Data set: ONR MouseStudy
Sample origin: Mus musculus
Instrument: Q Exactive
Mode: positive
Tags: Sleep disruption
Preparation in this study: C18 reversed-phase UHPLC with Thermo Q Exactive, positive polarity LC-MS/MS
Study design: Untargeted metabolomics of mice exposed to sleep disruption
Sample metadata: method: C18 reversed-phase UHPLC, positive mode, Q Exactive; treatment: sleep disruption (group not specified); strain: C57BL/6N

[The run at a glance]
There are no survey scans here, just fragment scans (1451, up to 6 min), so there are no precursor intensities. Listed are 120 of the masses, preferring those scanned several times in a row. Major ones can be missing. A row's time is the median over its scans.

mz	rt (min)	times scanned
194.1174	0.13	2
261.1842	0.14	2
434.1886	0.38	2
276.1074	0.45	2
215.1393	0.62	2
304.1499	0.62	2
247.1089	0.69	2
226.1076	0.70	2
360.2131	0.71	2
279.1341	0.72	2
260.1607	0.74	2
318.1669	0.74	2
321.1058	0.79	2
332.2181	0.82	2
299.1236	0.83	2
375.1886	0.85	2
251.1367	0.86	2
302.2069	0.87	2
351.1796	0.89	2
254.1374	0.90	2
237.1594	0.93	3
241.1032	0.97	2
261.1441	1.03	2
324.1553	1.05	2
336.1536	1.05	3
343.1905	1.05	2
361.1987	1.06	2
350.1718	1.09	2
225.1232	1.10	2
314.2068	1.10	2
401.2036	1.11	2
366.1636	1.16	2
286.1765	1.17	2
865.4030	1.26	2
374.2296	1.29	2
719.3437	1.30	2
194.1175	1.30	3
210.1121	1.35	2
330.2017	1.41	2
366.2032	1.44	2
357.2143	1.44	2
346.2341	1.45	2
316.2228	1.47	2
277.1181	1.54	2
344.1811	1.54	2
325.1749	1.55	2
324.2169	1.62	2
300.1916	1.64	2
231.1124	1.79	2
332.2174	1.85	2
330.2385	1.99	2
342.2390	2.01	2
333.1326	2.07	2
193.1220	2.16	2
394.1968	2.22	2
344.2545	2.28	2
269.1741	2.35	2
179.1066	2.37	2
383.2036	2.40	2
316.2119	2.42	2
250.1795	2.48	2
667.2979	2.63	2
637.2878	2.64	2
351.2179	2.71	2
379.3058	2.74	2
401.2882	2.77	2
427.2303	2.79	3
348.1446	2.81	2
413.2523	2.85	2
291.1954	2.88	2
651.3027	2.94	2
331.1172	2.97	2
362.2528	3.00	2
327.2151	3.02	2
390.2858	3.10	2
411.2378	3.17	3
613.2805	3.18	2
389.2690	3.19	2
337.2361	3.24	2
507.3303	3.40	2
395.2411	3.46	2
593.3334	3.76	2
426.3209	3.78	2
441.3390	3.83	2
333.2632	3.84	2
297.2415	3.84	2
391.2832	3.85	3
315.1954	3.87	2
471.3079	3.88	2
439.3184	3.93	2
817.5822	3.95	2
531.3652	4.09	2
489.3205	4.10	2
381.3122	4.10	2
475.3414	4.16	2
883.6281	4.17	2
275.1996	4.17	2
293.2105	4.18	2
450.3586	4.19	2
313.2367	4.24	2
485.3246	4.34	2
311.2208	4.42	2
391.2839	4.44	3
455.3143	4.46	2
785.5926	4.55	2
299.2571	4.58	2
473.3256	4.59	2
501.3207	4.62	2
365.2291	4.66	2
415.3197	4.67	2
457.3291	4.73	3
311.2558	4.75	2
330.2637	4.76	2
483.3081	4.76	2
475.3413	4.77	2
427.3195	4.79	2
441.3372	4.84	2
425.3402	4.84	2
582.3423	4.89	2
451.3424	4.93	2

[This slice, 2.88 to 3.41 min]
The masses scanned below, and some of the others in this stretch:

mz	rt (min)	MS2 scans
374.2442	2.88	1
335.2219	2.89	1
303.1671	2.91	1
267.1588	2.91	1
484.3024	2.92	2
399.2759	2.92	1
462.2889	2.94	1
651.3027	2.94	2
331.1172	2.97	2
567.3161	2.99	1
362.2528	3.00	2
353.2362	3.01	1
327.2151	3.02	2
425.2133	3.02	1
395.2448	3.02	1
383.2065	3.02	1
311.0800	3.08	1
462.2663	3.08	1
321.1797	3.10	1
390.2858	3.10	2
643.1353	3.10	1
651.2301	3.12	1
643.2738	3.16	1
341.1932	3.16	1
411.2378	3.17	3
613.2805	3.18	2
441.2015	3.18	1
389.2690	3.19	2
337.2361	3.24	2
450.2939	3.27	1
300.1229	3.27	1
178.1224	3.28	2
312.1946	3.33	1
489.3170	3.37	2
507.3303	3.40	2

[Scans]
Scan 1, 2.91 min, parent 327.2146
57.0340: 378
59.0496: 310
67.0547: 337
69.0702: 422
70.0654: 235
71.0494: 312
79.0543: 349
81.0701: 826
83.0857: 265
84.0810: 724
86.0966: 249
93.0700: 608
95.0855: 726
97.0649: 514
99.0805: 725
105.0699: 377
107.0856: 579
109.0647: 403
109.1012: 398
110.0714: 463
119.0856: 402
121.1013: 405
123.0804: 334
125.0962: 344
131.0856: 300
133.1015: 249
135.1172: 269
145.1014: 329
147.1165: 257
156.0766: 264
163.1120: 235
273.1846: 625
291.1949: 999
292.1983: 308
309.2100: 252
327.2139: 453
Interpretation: Losses from the precursor: 2 H2O to 291.1949, 3 H2O to 273.1846. Fragments with one fitting formula: 147.1165 C11H15+, 145.1014 C11H13+, 135.1172 C10H15+, 131.0856 C10H11+, 119.0856 C9H11+, 109.1012 C8H13+, 107.0856 C8H11+, 105.0699 C8H9+, 95.0855 C7H11+, 93.0700 C7H9+, 86.0966 C5H12N+, 84.0810 C5H10N+, 83.0857 C6H11+, 81.0701 C6H9+, 79.0543 C6H7+, 70.0654 C4H8N+, 69.0702 C5H9+, 67.0547 C5H7+, 59.0496 C3H7O+, 57.0340 C3H5O+.

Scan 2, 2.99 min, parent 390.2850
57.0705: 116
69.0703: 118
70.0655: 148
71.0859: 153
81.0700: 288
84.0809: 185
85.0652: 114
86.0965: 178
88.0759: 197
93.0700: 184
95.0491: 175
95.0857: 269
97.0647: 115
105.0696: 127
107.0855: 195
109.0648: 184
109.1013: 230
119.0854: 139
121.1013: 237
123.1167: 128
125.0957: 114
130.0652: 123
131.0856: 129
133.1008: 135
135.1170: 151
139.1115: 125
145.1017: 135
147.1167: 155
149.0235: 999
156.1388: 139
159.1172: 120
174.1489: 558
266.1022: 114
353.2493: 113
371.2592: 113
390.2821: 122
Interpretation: Ion formula probably C20H40NO6+. A better scan would help confirm this.
Fragment ions:
57.0705: C4H9+
69.0703: C5H9+
71.0859: C5H11+
81.0700: C6H9+
85.0652: C5H9O+
93.0700: C7H9+
95.0491: C6H7O+
95.0857: C7H11+
97.0647: C6H9O+
105.0696: C8H9+
107.0855: C8H11+
109.0648: C7H9O+
109.1013: C8H13+
119.0854: C9H11+
123.1167: C9H15+
125.0957: C8H13O+
131.0856: C10H11+
135.1170: C10H15+
139.1115: C9H15O+
145.1017: C11H13+
147.1167: C11H15+
149.0235: C8H5O3+
156.1388: C9H18NO+
159.1172: C12H15+
174.1489: C9H20NO2+
390.2821: C20H40NO6+ precursor

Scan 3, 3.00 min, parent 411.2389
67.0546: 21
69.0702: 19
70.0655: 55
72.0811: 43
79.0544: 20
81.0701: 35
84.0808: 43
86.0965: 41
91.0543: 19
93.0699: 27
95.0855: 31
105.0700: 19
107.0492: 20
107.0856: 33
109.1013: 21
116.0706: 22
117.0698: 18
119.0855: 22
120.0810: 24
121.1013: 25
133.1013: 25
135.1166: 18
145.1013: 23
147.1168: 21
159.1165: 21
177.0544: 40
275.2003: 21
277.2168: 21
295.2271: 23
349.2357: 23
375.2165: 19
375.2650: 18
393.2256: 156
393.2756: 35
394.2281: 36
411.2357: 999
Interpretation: Losses from the precursor: 2 H2O to 375.2165. Fragments with one fitting formula: 159.1165 C12H15+, 147.1168 C11H15+, 145.1013 C11H13+, 135.1166 C10H15+, 120.0810 C8H10N+, 119.0855 C9H11+, 117.0698 C9H9+, 116.0706 C5H10NO2+, 109.1013 C8H13+, 107.0856 C8H11+, 105.0700 C8H9+, 95.0855 C7H11+, 93.0699 C7H9+, 91.0543 C7H7+, 86.0965 C5H12N+, 84.0808 C5H10N+, 81.0701 C6H9+, 79.0544 C6H7+, 72.0811 C4H10N+, 70.0655 C4H8N+, 69.0702 C5H9+, 67.0546 C5H7+.

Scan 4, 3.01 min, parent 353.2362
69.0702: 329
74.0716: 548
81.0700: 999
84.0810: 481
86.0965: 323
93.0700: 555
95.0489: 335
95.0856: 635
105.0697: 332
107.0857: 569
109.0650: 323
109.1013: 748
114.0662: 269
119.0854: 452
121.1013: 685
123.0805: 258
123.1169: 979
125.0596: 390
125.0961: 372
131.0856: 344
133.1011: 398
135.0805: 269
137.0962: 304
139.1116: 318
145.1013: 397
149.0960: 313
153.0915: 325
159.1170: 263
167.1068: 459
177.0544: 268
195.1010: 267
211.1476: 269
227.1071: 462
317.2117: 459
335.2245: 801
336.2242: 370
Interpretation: Losses from the precursor: H2O to 335.2245. Fragments with one fitting formula: 159.1170 C12H15+, 145.1013 C11H13+, 131.0856 C10H11+, 123.1169 C9H15+, 119.0854 C9H11+, 109.1013 C8H13+, 107.0857 C8H11+, 105.0697 C8H9+, 95.0856 C7H11+, 93.0700 C7H9+, 86.0965 C5H12N+, 84.0810 C5H10N+, 81.0700 C6H9+, 74.0716 C2H8N3+, 69.0702 C5H9+.

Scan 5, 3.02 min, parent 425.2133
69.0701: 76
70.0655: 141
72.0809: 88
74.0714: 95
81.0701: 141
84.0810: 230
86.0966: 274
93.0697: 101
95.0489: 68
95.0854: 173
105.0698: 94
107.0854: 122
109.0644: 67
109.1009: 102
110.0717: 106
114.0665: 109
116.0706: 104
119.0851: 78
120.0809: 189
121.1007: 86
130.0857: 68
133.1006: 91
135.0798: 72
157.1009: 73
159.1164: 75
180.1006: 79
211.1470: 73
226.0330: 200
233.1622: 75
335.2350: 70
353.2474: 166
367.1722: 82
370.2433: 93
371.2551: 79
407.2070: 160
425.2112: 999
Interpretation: Fragments with one fitting formula: 159.1164 C12H15+, 157.1009 C12H13+, 120.0809 C8H10N+, 119.0851 C9H11+, 116.0706 C5H10NO2+, 109.1009 C8H13+, 107.0854 C8H11+, 105.0698 C8H9+, 95.0854 C7H11+, 93.0697 C7H9+, 86.0966 C5H12N+, 84.0810 C5H10N+, 81.0701 C6H9+, 74.0714 C2H8N3+, 72.0809 C4H10N+, 70.0655 C4H8N+, 69.0701 C5H9+.

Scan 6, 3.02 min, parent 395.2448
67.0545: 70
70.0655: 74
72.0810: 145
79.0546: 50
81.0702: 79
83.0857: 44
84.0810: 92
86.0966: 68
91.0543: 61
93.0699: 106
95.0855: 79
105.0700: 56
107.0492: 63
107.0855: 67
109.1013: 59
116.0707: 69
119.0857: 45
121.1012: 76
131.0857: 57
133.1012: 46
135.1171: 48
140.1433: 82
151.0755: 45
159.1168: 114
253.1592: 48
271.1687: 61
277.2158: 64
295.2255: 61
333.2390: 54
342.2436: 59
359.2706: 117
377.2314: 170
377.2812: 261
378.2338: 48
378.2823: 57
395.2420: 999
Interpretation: Fragments with one fitting formula: 159.1168 C12H15+, 140.1433 C9H18N+, 135.1171 C10H15+, 131.0857 C10H11+, 119.0857 C9H11+, 116.0707 C5H10NO2+, 109.1013 C8H13+, 107.0855 C8H11+, 105.0700 C8H9+, 95.0855 C7H11+, 93.0699 C7H9+, 91.0543 C7H7+, 86.0966 C5H12N+, 84.0810 C5H10N+, 83.0857 C6H11+, 81.0702 C6H9+, 79.0546 C6H7+, 72.0810 C4H10N+, 70.0655 C4H8N+, 67.0545 C5H7+.

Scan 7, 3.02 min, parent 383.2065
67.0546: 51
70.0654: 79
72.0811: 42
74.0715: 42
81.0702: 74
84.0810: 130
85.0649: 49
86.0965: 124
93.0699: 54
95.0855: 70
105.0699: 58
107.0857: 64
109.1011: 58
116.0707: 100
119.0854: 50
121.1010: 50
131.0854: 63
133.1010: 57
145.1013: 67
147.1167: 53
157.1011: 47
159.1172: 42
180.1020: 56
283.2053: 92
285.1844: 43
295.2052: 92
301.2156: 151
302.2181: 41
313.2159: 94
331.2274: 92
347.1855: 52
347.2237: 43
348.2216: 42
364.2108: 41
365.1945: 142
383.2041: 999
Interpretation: Losses from the precursor: 2 H2O to 347.1855. Fragments with one fitting formula: 159.1172 C12H15+, 157.1011 C12H13+, 147.1167 C11H15+, 145.1013 C11H13+, 131.0854 C10H11+, 119.0854 C9H11+, 116.0707 C5H10NO2+, 109.1011 C8H13+, 107.0857 C8H11+, 105.0699 C8H9+, 95.0855 C7H11+, 93.0699 C7H9+, 86.0965 C5H12N+, 84.0810 C5H10N+, 81.0702 C6H9+, 74.0715 C2H8N3+, 72.0811 C4H10N+, 70.0654 C4H8N+, 67.0546 C5H7+.

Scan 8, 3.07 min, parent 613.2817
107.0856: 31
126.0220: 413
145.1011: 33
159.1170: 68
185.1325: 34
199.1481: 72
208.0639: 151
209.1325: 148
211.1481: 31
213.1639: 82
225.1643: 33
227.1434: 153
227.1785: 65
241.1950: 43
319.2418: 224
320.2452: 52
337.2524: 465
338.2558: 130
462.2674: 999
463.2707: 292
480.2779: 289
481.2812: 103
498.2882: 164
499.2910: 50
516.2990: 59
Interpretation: [M+NH4]+ of C26H45NO10S2; a weak lead is 3-Sulfocholyltaurine, CC(CCC(=O)NCCS(=O)(=O)O)C1CCC2C3C(O)CC4CC(OS(=O)(=O)O)CCC4(C)C3CC(O)C12C or something close to it. Likely class: Steroids and steroid derivatives.
Chance of each structure for C26H45NO10S2 [M+NH4]+:
28% 3-Sulfocholyltaurine, CC(CCC(=O)NCCS(=O)(=O)O)C1CCC2C3C(O)CC4CC(OS(=O)(=O)O)CCC4(C)C3CC(O)C12C
14% CC(CCC(=O)NCCS(=O)(=O)O)C1CCC2C3C(OS(=O)(=O)O)CC4CC(O)CCC4(C)C3CC(O)C12C
3% CC(CCC(=O)NCCS(=O)(=O)O)C1CCC2C3C(O)CC4CC(O)CCC4(C)C3CC(OS(=O)(=O)O)C12C (in silico)
55% other
Fragment ions:
126.0220: C2H8NO3S+
159.1170: C12H15+
199.1481: C15H19+
208.0639: C7H14NO4S+
213.1639: C16H21+
227.1434: C16H19O+
227.1785: C17H23+
241.1950: C18H25+
462.2674: C22H40NO9+
480.2779: C22H42NO10+
516.2990: C26H46NO7S+ loss of H3NO3S

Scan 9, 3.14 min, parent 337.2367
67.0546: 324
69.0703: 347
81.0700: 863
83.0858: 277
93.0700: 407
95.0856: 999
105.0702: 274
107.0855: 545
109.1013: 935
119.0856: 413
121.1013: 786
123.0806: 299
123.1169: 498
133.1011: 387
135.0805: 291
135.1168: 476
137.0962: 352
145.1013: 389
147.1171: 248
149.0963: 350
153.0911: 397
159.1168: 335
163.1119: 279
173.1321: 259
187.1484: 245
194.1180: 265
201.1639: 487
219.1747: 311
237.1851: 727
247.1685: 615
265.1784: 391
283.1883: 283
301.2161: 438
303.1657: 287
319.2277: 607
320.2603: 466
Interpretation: Losses from the precursor: H2O to 319.2277, 2 H2O to 301.2161. Fragments with one fitting formula: 173.1321 C13H17+, 159.1168 C12H15+, 147.1171 C11H15+, 145.1013 C11H13+, 135.1168 C10H15+, 123.1169 C9H15+, 119.0856 C9H11+, 109.1013 C8H13+, 107.0855 C8H11+, 105.0702 C8H9+, 95.0856 C7H11+, 93.0700 C7H9+, 83.0858 C6H11+, 81.0700 C6H9+, 69.0703 C5H9+, 67.0546 C5H7+.

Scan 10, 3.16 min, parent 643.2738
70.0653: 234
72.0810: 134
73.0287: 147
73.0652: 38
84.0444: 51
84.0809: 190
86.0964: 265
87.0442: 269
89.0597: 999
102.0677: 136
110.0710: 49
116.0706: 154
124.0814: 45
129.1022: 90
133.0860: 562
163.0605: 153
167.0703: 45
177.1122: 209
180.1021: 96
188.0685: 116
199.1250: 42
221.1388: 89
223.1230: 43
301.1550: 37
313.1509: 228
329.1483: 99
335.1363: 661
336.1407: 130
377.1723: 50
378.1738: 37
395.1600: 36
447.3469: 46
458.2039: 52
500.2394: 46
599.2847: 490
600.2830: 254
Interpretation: Ion C33H40N4NaO8+, likely [M+Na]+ of C33H40N4O8; structure open.
Fragment ions:
70.0653: C4H8N+
72.0810: C4H10N+
73.0287: C3H5O2+
84.0444: C4H6NO+
84.0809: C5H10N+
86.0964: C5H12N+
87.0442: C4H7O2+
110.0710: C5H8N3+
116.0706: C5H10NO2+
129.1022: C6H13N2O+
167.0703: C9H11O3+
180.1021: C10H14NO2+
188.0685: C9H11NNaO2+
223.1230: C15H15N2+
458.2039: C25H29N3NaO4+
599.2847: C32H40N4NaO6+ loss of CO2

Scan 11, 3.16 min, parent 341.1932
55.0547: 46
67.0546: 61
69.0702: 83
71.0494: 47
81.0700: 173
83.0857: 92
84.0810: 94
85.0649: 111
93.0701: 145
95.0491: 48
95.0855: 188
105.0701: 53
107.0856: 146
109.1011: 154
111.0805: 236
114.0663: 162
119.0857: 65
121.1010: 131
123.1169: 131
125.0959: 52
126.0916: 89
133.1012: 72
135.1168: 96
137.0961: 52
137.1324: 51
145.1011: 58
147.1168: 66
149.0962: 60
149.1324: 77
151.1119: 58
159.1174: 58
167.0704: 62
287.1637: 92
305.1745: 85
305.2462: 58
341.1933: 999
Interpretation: Fragments with one fitting formula: 159.1174 C12H15+, 149.1324 C11H17+, 147.1168 C11H15+, 145.1011 C11H13+, 137.1324 C10H17+, 135.1168 C10H15+, 123.1169 C9H15+, 119.0857 C9H11+, 109.1011 C8H13+, 107.0856 C8H11+, 105.0701 C8H9+, 95.0855 C7H11+, 93.0701 C7H9+, 84.0810 C5H10N+, 83.0857 C6H11+, 81.0700 C6H9+, 71.0494 C4H7O+, 69.0702 C5H9+, 67.0546 C5H7+, 55.0547 C4H7+.

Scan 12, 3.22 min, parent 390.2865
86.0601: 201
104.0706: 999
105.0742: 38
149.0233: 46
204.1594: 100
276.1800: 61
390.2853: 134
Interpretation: Fragments with one fitting formula: 104.0706 C4H10NO2+, 86.0601 C4H8NO+. Ranked ion formulas (unconfirmed): C20H40NO6+ 0.22.

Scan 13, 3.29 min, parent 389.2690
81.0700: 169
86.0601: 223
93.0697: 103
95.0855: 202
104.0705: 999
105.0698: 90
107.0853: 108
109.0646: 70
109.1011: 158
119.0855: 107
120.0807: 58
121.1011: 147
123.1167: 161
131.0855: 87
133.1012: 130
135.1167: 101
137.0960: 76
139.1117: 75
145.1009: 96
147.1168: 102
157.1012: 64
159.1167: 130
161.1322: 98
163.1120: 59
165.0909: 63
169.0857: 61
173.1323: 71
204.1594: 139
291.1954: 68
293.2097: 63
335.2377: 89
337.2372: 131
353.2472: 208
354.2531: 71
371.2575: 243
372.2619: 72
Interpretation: Ion formula probably C24H37O4+.
Fragment ions:
81.0700: C6H9+
93.0697: C7H9+
95.0855: C7H11+
105.0698: C8H9+
107.0853: C8H11+
109.0646: C7H9O+
109.1011: C8H13+
119.0855: C9H11+
123.1167: C9H15+
131.0855: C10H11+
135.1167: C10H15+
137.0960: C9H13O+
139.1117: C9H15O+
145.1009: C11H13+
147.1168: C11H15+
157.1012: C12H13+
159.1167: C12H15+
161.1322: C12H17+
163.1120: C11H15O+
165.0909: C10H13O2+
169.0857: C9H13O3+
173.1323: C13H17+
291.1954: C18H27O3+ loss of C6H10O
293.2097: C18H29O3+ loss of C6H8O
335.2377: C24H31O+ loss of 3 H2O
337.2372: C20H33O4+ loss of C4H4
353.2472: C24H33O2+ loss of 2 H2O
371.2575: C24H35O3+ loss of H2O

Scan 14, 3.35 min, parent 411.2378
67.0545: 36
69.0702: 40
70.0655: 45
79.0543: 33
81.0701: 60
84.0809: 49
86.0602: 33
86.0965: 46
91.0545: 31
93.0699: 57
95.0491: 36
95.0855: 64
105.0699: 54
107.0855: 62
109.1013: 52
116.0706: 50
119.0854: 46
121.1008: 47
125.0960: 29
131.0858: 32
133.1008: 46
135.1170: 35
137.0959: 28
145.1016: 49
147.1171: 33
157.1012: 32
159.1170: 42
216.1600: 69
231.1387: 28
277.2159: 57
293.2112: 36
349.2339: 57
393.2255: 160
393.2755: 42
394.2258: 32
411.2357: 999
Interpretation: Fragments with one fitting formula: 159.1170 C12H15+, 157.1012 C12H13+, 147.1171 C11H15+, 145.1016 C11H13+, 135.1170 C10H15+, 131.0858 C10H11+, 119.0854 C9H11+, 116.0706 C5H10NO2+, 109.1013 C8H13+, 107.0855 C8H11+, 105.0699 C8H9+, 95.0855 C7H11+, 93.0699 C7H9+, 91.0545 C7H7+, 86.0965 C5H12N+, 86.0602 C4H8NO+, 84.0809 C5H10N+, 81.0701 C6H9+, 79.0543 C6H7+, 70.0655 C4H8N+, 69.0702 C5H9+, 67.0545 C5H7+.

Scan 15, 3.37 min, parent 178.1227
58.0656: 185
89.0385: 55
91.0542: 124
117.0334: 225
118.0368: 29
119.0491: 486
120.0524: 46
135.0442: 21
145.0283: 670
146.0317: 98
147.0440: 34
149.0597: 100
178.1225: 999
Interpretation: Ion C11H16NO+, likely [M]+ of C11H16NO; structure open.

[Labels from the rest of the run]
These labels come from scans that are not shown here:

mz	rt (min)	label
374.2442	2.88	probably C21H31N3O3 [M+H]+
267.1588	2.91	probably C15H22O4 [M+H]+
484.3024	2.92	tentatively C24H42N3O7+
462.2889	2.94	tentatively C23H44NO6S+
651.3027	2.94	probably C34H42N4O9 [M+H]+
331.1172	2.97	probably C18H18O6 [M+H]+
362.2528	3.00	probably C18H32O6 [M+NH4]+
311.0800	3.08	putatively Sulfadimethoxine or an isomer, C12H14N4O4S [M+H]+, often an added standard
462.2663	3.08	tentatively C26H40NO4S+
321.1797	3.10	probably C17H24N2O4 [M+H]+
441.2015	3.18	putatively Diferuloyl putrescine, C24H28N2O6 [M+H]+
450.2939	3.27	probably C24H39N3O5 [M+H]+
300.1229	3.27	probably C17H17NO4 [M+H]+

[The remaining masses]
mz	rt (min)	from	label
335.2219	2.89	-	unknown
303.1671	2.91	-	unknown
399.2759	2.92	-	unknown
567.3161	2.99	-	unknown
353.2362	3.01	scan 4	unknown
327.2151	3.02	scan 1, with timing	probably [M+H-H2O]+ of the molecule that gives 362.2528 (C18H32O6)
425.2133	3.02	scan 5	unknown
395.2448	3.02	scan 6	unknown
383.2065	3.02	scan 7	unknown
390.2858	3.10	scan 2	tentatively C20H40NO6+
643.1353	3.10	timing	probably [2M+Na]+ of the molecule that gives 311.0800 (putatively Sulfadimethoxine or an isomer), often an added standard
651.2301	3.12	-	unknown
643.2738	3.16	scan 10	probably C33H40N4O8 [M+Na]+
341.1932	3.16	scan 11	unknown
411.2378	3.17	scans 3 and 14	unknown
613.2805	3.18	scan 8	tentatively 3-Sulfocholyltaurine or an isomer, C26H45NO10S2 [M+NH4]+
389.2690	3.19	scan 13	tentatively C24H37O4+
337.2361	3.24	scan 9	unknown
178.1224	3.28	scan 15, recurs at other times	probably C11H16NO [M]+ (perhaps background, or a peak's tail)
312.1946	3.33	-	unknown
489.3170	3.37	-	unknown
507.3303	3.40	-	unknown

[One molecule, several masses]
- At 3.00 min, 2 masses probably come from one molecule, C18H32O6: 362.2528 [M+NH4]+ and 327.2151 [M+H-H2O]+.
- At 3.08 min, 2 masses probably come from one molecule, putatively Sulfadimethoxine or an isomer (C12H14N4O4S), often an added standard: 311.0800 [M+H]+ and 643.1353 [2M+Na]+.